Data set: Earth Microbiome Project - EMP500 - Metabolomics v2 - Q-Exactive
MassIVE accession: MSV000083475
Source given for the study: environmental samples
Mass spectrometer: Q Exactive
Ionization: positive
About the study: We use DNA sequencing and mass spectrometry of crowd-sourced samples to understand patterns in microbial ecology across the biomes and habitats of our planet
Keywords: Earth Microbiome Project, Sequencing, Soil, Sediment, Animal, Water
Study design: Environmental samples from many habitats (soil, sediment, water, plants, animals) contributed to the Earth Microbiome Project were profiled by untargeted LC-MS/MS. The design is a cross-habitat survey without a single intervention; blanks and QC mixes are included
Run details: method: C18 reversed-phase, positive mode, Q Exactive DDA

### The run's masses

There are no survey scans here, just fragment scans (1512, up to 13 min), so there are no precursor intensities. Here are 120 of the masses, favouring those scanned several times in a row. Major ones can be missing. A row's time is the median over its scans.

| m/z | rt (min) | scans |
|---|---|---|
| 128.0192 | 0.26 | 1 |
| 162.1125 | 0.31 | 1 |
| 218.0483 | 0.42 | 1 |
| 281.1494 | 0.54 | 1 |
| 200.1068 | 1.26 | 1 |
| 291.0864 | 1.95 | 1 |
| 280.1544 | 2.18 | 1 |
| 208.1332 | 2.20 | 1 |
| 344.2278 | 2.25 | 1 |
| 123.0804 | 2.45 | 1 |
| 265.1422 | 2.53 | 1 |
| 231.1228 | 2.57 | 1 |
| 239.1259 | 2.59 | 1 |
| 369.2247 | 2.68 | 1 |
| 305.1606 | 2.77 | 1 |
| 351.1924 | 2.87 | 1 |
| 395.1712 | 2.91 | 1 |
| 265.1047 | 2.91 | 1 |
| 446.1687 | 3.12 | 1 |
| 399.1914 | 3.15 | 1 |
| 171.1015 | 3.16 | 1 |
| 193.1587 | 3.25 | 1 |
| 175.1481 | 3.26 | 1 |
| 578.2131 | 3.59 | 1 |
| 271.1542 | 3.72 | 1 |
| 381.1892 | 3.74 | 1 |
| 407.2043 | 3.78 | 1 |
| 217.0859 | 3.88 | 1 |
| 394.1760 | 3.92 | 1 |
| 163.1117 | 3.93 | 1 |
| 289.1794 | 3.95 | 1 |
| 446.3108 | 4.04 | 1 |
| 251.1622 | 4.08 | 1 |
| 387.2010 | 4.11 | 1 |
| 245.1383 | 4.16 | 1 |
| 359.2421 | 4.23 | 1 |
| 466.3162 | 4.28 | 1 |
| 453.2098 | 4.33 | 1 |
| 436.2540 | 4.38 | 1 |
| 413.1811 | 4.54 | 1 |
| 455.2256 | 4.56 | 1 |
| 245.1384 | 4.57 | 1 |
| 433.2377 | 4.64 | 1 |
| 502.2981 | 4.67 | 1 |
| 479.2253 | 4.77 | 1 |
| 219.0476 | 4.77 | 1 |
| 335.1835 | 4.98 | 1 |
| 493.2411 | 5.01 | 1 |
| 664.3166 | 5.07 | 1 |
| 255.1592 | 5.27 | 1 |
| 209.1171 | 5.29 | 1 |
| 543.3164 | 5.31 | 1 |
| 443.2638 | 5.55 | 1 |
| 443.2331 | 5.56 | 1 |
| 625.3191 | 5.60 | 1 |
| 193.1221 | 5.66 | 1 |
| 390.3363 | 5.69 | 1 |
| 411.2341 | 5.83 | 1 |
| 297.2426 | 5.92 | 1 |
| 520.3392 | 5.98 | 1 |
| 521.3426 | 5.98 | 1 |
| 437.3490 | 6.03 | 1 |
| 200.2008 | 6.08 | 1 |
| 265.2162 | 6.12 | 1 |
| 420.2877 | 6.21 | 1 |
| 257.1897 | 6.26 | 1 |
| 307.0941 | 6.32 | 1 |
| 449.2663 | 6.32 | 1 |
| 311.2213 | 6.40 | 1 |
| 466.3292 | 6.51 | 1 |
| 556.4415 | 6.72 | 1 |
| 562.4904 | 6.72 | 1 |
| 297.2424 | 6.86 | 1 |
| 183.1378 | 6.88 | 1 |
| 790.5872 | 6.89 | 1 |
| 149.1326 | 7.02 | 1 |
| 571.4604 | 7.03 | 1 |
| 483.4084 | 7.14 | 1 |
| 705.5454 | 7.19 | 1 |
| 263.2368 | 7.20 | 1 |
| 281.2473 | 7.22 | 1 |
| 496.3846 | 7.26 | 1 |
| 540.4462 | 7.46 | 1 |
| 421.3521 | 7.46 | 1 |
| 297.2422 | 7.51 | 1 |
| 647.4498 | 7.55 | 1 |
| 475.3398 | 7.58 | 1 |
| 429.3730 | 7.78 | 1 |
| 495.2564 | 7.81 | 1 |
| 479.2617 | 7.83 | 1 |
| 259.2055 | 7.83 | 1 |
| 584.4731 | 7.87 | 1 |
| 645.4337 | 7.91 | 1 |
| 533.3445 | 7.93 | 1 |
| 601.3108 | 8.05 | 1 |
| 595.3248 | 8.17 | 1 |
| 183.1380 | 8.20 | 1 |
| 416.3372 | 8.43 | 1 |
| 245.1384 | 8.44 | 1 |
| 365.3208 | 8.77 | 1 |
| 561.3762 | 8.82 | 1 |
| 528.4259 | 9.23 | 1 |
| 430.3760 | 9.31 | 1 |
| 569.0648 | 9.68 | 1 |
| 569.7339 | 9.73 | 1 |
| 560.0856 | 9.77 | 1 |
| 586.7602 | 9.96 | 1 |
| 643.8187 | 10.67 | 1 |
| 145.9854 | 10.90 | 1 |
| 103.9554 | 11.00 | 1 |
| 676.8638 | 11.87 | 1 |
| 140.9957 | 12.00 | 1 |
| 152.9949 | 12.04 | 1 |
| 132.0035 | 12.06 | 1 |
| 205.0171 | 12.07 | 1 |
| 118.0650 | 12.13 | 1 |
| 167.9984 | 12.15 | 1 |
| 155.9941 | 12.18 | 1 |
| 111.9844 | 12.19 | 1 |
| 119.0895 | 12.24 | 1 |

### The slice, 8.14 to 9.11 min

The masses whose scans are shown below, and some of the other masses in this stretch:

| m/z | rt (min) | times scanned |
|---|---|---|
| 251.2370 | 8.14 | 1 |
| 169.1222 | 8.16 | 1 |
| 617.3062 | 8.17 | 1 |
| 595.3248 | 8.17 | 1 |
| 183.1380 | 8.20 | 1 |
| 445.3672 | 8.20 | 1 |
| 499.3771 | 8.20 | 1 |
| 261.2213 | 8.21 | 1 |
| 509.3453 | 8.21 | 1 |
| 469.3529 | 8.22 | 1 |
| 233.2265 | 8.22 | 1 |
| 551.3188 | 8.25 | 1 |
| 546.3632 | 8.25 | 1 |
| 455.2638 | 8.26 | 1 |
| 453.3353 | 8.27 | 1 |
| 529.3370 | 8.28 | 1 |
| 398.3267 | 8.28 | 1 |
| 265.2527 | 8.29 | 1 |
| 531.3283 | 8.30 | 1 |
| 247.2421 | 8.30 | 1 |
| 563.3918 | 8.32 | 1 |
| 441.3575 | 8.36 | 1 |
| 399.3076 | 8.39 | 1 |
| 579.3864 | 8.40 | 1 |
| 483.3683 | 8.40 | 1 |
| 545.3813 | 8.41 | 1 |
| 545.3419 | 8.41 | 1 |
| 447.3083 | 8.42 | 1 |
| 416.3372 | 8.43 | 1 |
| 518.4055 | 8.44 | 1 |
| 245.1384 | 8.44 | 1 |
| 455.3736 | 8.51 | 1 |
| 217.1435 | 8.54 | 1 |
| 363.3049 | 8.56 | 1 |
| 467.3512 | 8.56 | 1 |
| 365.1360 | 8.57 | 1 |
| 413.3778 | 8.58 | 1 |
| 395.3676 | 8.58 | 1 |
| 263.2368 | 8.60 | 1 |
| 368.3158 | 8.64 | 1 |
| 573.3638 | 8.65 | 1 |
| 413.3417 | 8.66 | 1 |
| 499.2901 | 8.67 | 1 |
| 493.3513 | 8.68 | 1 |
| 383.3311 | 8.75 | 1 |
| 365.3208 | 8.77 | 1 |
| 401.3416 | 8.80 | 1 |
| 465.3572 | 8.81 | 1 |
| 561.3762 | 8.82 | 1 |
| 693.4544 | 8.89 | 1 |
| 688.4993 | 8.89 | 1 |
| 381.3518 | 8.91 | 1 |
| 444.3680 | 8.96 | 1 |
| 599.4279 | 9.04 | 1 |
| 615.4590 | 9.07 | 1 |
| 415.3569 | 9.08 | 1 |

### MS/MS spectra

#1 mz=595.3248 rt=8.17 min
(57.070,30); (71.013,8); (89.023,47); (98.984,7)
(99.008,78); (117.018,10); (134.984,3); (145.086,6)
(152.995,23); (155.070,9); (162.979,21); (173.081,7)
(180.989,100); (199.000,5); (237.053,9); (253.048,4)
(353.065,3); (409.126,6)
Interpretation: Tentative composition C28H52O11P+. Estimated probability 0.65.
Fragment ions: 57.070 C4H9+; 71.013 C3H3O2+; 89.023 C3H5O3+; 98.984 H4O4P+; 99.008 C4H3O3+; 117.018 C4H5O4+; 145.086 C7H13O3+; 152.995 C3H6O5P+; 155.070 C8H11O3+; 162.979 C4H4O5P+; 173.081 C8H13O4+; 180.989 C4H6O6P+; 199.000 C4H8O7P+; 237.053 C8H14O6P+; 253.048 C8H14O7P+; 409.126 C16H26O10P+

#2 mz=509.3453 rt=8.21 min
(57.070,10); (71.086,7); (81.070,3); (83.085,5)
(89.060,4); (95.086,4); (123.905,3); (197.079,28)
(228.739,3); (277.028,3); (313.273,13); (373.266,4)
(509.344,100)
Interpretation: C27H50NaO7+; most likely C27H50O7 as [M+Na]+. No structure assigned. Estimated probability 0.80.
Fragment ions: 57.070 C4H9+; 71.086 C5H11+; 81.070 C6H9+; 83.085 C6H11+; 95.086 C7H11+; 197.079 C8H14NaO4+; 313.273 C19H37O3+; 509.344 C27H50NaO7+ precursor

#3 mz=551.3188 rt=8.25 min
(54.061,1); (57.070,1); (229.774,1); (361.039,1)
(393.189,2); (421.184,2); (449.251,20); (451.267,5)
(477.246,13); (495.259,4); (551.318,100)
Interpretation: C28H48NaO9+; most likely C28H48O9 as [M+Na]+. No structure assigned. Another ion of the same compound would help confirm this. Estimated probability 0.82.
Fragment ions: 393.189 C19H30NaO7+; 421.184 C20H30NaO8+; 449.251 C23H38NaO7+; 451.267 C23H40NaO7+; 477.246 C24H38NaO8+ (loss of C4H10O); 551.318 C28H48NaO9+ precursor

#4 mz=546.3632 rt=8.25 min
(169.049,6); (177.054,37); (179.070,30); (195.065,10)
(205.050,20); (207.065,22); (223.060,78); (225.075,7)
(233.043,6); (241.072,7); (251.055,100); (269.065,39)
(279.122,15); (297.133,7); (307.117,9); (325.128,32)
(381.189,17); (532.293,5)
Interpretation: Comes out with scan 3, and together they fit one molecule, C28H48O9, as [M+Na]+ there and [M+NH4]+ here. That would make the ion C28H52NO9+.
Fragment ions: 169.049 C8H9O4+; 177.054 C10H9O3+; 179.070 C10H11O3+; 195.065 C10H11O4+; 205.050 C11H9O4+; 207.065 C11H11O4+; 223.060 C11H11O5+; 225.075 C11H13O5+; 251.055 C12H11O6+; 269.065 C12H13O7+; 279.122 C15H19O5+; 297.133 C15H21O6+

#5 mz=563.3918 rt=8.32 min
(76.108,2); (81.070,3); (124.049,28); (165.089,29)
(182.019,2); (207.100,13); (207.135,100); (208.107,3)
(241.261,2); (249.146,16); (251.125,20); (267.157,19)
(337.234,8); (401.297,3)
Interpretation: No formula scored well. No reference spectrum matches.

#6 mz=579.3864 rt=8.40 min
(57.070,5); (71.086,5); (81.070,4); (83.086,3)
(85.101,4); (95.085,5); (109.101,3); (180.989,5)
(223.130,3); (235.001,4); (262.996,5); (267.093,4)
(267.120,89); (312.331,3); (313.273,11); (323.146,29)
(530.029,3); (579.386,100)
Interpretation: Tentative composition C31H56NaO8+.
Fragment ions: 57.070 C4H9+; 71.086 C5H11+; 81.070 C6H9+; 85.101 C6H13+; 95.085 C7H11+; 267.120 C12H20NaO5+; 313.273 C19H37O3+; 323.146 C15H24NaO6+; 579.386 C31H56NaO8+ precursor

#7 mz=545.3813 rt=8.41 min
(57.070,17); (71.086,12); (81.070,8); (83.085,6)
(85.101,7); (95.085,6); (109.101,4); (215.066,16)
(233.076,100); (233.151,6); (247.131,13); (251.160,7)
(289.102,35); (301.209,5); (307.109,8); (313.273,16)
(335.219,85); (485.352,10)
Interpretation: Fragments with one fitting formula: 95.085 C7H11+, 85.101 C6H13+, 83.085 C6H11+, 81.070 C6H9+, 71.086 C5H11+, 57.070 C4H9+. No formula scored well. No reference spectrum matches.

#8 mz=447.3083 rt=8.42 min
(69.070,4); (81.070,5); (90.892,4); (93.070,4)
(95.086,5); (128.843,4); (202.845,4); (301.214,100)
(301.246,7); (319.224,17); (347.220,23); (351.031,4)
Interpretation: Tentative composition C25H44NaO5+. A better scan would help confirm this. Estimated probability 0.72.
Fragment ions: 81.070 C6H9+; 93.070 C7H9+; 95.086 C7H11+; 301.214 C18H30NaO2+; 319.224 C18H32NaO3+; 347.220 C19H32NaO4+

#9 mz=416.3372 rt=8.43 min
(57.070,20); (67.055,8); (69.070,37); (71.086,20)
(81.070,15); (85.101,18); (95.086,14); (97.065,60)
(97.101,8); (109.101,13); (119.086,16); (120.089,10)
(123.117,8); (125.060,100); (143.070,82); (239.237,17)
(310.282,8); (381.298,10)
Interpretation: The ion is C23H46NO5+. Estimated probability 1.00. Class: Fatty Acyls.
Fragment ions: 57.070 C4H9+; 67.055 C5H7+; 69.070 C5H9+; 71.086 C5H11+; 81.070 C6H9+; 85.101 C6H13+; 95.086 C7H11+; 97.065 C6H9O+; 97.101 C7H13+; 109.101 C8H13+; 119.086 C9H11+; 123.117 C9H15+; 125.060 C7H9O2+; 143.070 C7H11O3+; 239.237 C16H31O+

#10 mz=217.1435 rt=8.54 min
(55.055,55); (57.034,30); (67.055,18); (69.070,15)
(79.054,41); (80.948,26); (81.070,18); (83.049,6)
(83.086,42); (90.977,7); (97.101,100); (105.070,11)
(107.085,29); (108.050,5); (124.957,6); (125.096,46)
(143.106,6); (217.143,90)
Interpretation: A weak lead: MG 8:0;O, C11H22O5, [M+H-H2O]+. Estimated probability 0.92.
Fragment ions: 55.055 C4H7+; 57.034 C3H5O+; 67.055 C5H7+; 69.070 C5H9+; 79.054 C6H7+; 81.070 C6H9+; 83.049 C5H7O+; 83.086 C6H11+; 97.101 C7H13+; 105.070 C8H9+; 107.085 C8H11+; 125.096 C8H13O+ (loss of C3H8O3); 143.106 C8H15O2+ (loss of C3H6O2); 217.143 C11H21O4+ precursor

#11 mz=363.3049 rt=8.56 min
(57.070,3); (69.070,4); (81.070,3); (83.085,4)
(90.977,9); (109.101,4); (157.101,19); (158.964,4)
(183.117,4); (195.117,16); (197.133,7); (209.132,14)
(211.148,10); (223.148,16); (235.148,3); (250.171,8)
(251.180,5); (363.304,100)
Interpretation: The ion is C27H39+. Estimated probability 0.91.
Fragment ions: 57.070 C4H9+; 69.070 C5H9+; 81.070 C6H9+; 83.085 C6H11+; 109.101 C8H13+; 157.101 C12H13+; 183.117 C14H15+; 195.117 C15H15+; 197.133 C15H17+; 209.132 C16H17+; 211.148 C16H19+; 223.148 C17H19+; 235.148 C18H19+; 250.171 C19H22+•; 251.180 C19H23+; 363.304 C27H39+ precursor

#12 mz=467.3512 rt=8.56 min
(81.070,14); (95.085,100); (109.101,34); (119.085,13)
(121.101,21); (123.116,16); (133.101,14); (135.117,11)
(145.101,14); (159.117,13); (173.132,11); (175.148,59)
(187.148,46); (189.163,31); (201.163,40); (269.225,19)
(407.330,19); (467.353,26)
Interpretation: The ion is C31H47O3+. Estimated probability 0.99. Class: Prenol lipids.
Fragment ions: 81.070 C6H9+; 95.085 C7H11+; 109.101 C8H13+; 119.085 C9H11+; 121.101 C9H13+; 123.116 C9H15+; 133.101 C10H13+; 135.117 C10H15+; 145.101 C11H13+; 159.117 C12H15+; 173.132 C13H17+; 175.148 C13H19+; 187.148 C14H19+; 189.163 C14H21+; 201.163 C15H21+; 269.225 C20H29+; 407.330 C29H43O+ (loss of C2H4O2); 467.353 C31H47O3+ precursor

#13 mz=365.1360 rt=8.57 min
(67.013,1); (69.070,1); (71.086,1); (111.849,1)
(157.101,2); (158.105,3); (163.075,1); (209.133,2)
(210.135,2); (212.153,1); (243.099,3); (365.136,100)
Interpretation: [M+Na]+ of C20H22O5; best candidate, uncertain: Di(propylene glycol) dibenzoate, CC(COCC(C)OC(=O)c1ccccc1)OC(=O)c1ccccc1. Estimated probability 0.51.
Ranked candidates for C20H22O5 [M+Na]+: Di(propylene glycol) dibenzoate, CC(COCC(C)OC(=O)c1ccccc1)OC(=O)c1ccccc1 51%; something else 49%
Fragment ions: 69.070 C5H9+; 71.086 C5H11+; 157.101 C12H13+; 163.075 C10H11O2+; 209.133 C16H17+; 243.099 C13H16NaO3+; 365.136 C20H22NaO5+ precursor

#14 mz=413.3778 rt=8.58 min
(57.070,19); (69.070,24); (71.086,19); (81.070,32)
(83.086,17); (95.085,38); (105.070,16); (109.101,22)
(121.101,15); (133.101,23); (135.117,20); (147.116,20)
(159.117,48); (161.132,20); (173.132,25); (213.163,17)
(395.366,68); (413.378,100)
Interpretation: Level 3: related to the [M+H-H2O]+ ion of 7alpha-Hydroxycholesterol, CC(C)CCCC(C)C1CCC2C3C(O)C=C4CC(O)CCC4(C)C3CCC12C, with +C2H4 (+28.0313 Da). 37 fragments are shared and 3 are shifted. That gives C29H49O+.
Fragment ions: 57.070 C4H9+; 69.070 C5H9+; 71.086 C5H11+; 81.070 C6H9+; 83.086 C6H11+; 95.085 C7H11+; 105.070 C8H9+; 109.101 C8H13+; 121.101 C9H13+; 133.101 C10H13+; 135.117 C10H15+; 147.116 C11H15+; 159.117 C12H15+; 161.132 C12H17+; 173.132 C13H17+; 213.163 C16H21+; 395.366 C29H47+ (loss of H2O); 413.378 C29H49O+ precursor

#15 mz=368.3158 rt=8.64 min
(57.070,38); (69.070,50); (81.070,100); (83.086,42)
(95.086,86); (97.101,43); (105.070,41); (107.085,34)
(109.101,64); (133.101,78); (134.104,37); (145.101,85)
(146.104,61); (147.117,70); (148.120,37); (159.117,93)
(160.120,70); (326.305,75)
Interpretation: Tentative composition C22H42NO3+. A better scan would help confirm this. Estimated probability 0.85.
Fragment ions: 57.070 C4H9+; 69.070 C5H9+; 81.070 C6H9+; 83.086 C6H11+; 95.086 C7H11+; 97.101 C7H13+; 105.070 C8H9+; 107.085 C8H11+; 109.101 C8H13+; 133.101 C10H13+; 145.101 C11H13+; 147.117 C11H15+; 159.117 C12H15+; 326.305 C20H40NO2+ (loss of C2H2O)

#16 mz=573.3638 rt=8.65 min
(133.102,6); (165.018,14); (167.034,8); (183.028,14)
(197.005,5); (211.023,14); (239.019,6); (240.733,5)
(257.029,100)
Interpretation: Fragments with one fitting formula: 133.102 C10H13+. Tentative formulas, best first: C27H55N2NaO7P+ 0.08. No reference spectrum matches.

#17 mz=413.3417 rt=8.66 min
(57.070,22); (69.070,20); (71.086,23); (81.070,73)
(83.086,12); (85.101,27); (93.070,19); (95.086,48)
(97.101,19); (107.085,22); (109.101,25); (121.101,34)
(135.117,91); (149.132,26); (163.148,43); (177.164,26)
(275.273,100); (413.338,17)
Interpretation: The ion is C28H45O2+. Estimated probability 0.96.
Fragment ions: 57.070 C4H9+; 69.070 C5H9+; 71.086 C5H11+; 81.070 C6H9+; 83.086 C6H11+; 85.101 C6H13+; 93.070 C7H9+; 95.086 C7H11+; 97.101 C7H13+; 107.085 C8H11+; 109.101 C8H13+; 121.101 C9H13+; 135.117 C10H15+; 149.132 C11H17+; 163.148 C12H19+; 177.164 C13H21+; 275.273 C20H35+; 413.338 C28H45O2+ precursor

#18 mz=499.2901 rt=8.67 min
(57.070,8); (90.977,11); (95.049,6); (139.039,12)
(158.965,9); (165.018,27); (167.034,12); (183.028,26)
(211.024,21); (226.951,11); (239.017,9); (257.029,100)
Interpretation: Tentative formulas, best first: C26H43O9+ 0.81. If C26H43O9+: fragments: 257.029 C10H9O8+, 211.024 C9H7O6+, 183.028 C8H7O5+, 167.034 C8H7O4+, 165.018 C8H5O4+, 139.039 C7H7O3+, 95.049 C6H7O+, 57.070 C4H9+. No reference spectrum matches.

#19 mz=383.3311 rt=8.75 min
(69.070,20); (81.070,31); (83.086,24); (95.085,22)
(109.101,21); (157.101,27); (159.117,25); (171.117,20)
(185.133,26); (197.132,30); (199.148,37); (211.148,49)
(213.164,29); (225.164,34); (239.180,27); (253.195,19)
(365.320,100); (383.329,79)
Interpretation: The ion is C27H43O+. Estimated probability 1.00. Class: Steroids and steroid derivatives.
Fragment ions: 69.070 C5H9+; 81.070 C6H9+; 83.086 C6H11+; 95.085 C7H11+; 109.101 C8H13+; 157.101 C12H13+; 159.117 C12H15+; 171.117 C13H15+; 185.133 C14H17+; 197.132 C15H17+; 199.148 C15H19+; 211.148 C16H19+; 213.164 C16H21+; 225.164 C17H21+; 239.180 C18H23+; 253.195 C19H25+; 365.320 C27H41+ (loss of H2O); 383.329 C27H43O+ precursor

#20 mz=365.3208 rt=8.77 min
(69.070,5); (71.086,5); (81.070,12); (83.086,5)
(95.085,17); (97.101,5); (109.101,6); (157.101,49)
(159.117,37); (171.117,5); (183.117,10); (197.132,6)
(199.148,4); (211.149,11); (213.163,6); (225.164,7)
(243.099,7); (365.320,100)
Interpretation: Tentative composition C27H41+. Estimated probability 0.78.
Fragment ions: 69.070 C5H9+; 71.086 C5H11+; 81.070 C6H9+; 83.086 C6H11+; 95.085 C7H11+; 97.101 C7H13+; 109.101 C8H13+; 157.101 C12H13+; 159.117 C12H15+; 171.117 C13H15+; 183.117 C14H15+; 197.132 C15H17+; 199.148 C15H19+; 211.149 C16H19+; 213.163 C16H21+; 225.164 C17H21+; 365.320 C27H41+ precursor

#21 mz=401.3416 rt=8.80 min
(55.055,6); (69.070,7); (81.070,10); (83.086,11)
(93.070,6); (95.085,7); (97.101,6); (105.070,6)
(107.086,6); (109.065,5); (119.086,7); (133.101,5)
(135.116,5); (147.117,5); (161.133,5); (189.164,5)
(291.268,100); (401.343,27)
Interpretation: The ion is C27H45O2+. Estimated probability 1.00. Class: Steroids and steroid derivatives.
Fragment ions: 55.055 C4H7+; 69.070 C5H9+; 81.070 C6H9+; 83.086 C6H11+; 93.070 C7H9+; 95.085 C7H11+; 97.101 C7H13+; 105.070 C8H9+; 107.086 C8H11+; 109.065 C7H9O+; 119.086 C9H11+; 133.101 C10H13+; 135.116 C10H15+; 147.117 C11H15+; 161.133 C12H17+; 189.164 C14H21+; 291.268 C20H35O+; 401.343 C27H45O2+ precursor

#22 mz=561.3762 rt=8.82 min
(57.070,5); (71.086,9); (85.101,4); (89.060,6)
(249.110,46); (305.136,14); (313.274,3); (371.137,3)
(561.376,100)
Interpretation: Tentative composition C31H54NaO7+. Estimated probability 0.69.
Fragment ions: 57.070 C4H9+; 71.086 C5H11+; 85.101 C6H13+; 249.110 C12H18NaO4+; 305.136 C15H22NaO5+; 313.274 C19H37O3+; 561.376 C31H54NaO7+ precursor

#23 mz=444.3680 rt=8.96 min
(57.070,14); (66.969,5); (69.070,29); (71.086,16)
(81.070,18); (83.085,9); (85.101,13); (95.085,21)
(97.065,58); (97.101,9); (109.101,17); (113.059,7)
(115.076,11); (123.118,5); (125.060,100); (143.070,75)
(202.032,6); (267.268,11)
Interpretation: The ion is C25H50NO5+. Estimated probability 1.00. Class: Fatty Acyls.
Fragment ions: 57.070 C4H9+; 69.070 C5H9+; 71.086 C5H11+; 81.070 C6H9+; 83.085 C6H11+; 85.101 C6H13+; 95.085 C7H11+; 97.065 C6H9O+; 97.101 C7H13+; 109.101 C8H13+; 113.059 C6H9O2+; 115.076 C6H11O2+; 123.118 C9H15+; 125.060 C7H9O2+; 143.070 C7H11O3+; 267.268 C18H35O+

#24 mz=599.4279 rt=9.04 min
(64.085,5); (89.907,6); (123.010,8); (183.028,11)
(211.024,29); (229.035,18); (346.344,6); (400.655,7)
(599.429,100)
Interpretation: Tentative composition C35H60NaO6+. A better scan would help confirm this.

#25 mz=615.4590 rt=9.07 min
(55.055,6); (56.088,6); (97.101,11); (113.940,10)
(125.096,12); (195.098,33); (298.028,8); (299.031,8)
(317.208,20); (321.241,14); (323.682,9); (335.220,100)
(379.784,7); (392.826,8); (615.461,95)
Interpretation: Tentative composition C36H64NaO6+. Estimated probability 0.74.
Fragment ions: 55.055 C4H7+; 97.101 C7H13+; 125.096 C8H13O+; 195.098 C9H16NaO3+; 317.208 C18H30NaO3+; 321.241 C18H34NaO3+; 335.220 C18H32NaO4+; 615.461 C36H64NaO6+ precursor

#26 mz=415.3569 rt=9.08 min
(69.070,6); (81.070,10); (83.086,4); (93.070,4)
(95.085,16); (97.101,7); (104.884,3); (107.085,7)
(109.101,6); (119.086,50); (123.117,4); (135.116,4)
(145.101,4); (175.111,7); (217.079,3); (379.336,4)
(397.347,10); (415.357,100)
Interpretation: The ion is C28H47O2+. Estimated probability 1.00. Class: Steroids and steroid derivatives.
Fragment ions: 69.070 C5H9+; 81.070 C6H9+; 83.086 C6H11+; 93.070 C7H9+; 95.085 C7H11+; 97.101 C7H13+; 107.085 C8H11+; 109.101 C8H13+; 119.086 C9H11+; 123.117 C9H15+; 135.116 C10H15+; 145.101 C11H13+; 175.111 C12H15O+; 379.336 C28H43+ (loss of 2 H2O); 397.347 C28H45O+ (loss of H2O); 415.357 C28H47O2+ precursor

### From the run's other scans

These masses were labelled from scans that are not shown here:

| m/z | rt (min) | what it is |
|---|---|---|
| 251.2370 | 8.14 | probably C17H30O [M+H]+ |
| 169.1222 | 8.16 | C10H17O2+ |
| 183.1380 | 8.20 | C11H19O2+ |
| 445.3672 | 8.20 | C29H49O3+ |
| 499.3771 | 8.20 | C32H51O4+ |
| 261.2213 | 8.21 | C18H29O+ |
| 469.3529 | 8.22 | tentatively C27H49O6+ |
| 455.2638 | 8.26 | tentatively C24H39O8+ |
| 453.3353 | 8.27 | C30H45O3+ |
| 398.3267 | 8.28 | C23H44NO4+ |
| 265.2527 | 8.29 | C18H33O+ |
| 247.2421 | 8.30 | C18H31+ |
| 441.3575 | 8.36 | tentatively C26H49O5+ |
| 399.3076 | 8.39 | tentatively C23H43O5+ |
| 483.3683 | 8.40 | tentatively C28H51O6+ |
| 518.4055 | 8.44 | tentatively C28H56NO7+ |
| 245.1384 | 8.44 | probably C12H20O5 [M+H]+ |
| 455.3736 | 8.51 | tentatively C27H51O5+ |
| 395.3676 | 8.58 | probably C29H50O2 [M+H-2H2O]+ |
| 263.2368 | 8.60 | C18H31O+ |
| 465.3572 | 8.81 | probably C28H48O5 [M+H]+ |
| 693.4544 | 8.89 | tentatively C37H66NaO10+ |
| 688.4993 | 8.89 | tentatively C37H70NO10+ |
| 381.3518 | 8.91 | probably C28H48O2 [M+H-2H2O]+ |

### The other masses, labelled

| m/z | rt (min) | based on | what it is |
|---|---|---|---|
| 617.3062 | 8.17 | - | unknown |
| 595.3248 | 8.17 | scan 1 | tentatively C28H52O11P+ |
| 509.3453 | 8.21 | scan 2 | probably C27H50O7 [M+Na]+ |
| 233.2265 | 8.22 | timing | probably [M+H-H2O]+ of the molecule that gives 251.2370 (C17H30O) |
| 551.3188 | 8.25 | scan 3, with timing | probably [M+Na]+ of the molecule that gives 546.3632 (C28H48O9) |
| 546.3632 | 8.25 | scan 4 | probably C28H48O9 [M+NH4]+ |
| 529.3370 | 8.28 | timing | probably [M+H]+ of the molecule that gives 546.3632 (C28H48O9) |
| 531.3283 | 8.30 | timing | probably [M+2Na-H]+ of the molecule that gives 509.3453 (C27H50O7) |
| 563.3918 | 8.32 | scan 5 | unknown |
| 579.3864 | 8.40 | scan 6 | tentatively C31H56NaO8+ |
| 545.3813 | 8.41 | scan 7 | unknown |
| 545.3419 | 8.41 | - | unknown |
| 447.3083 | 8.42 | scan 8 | tentatively C25H44NaO5+ |
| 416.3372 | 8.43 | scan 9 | C23H46NO5+ |
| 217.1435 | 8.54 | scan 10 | tentatively MG 8:0;O, C11H22O5 [M+H-H2O]+ |
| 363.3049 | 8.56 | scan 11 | C27H39+ |
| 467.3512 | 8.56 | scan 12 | C31H47O3+ |
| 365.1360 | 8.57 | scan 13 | tentatively Di(propylene glycol) dibenzoate, C20H22O5 [M+Na]+, usually a lab contaminant |
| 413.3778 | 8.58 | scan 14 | C29H49O+ |
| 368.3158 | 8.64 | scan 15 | tentatively C22H42NO3+ |
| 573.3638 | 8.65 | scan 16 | unknown |
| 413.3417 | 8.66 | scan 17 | C28H45O2+ |
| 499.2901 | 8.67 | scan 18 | unknown |
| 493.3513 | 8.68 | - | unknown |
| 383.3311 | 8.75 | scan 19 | C27H43O+ |
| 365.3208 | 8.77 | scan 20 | tentatively C27H41+ |
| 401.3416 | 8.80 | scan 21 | C27H45O2+ |
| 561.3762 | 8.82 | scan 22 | tentatively C31H54NaO7+ |
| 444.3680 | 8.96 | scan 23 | C25H50NO5+ |
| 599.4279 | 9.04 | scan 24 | tentatively C35H60NaO6+ |
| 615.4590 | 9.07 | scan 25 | tentatively C36H64NaO6+ |
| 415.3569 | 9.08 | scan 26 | C28H47O2+ |

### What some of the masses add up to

- At 8.14 min, 2 masses probably come from one molecule, C17H30O: 251.2370 [M+H]+ and 233.2265 [M+H-H2O]+.
- At 8.21 min, 2 masses probably come from one molecule, C27H50O7: 509.3453 [M+Na]+ and 531.3283 [M+2Na-H]+.
- At 8.25 min, 3 masses probably come from one molecule, C28H48O9: 546.3632 [M+NH4]+, 529.3370 [M+H]+ and 551.3188 [M+Na]+.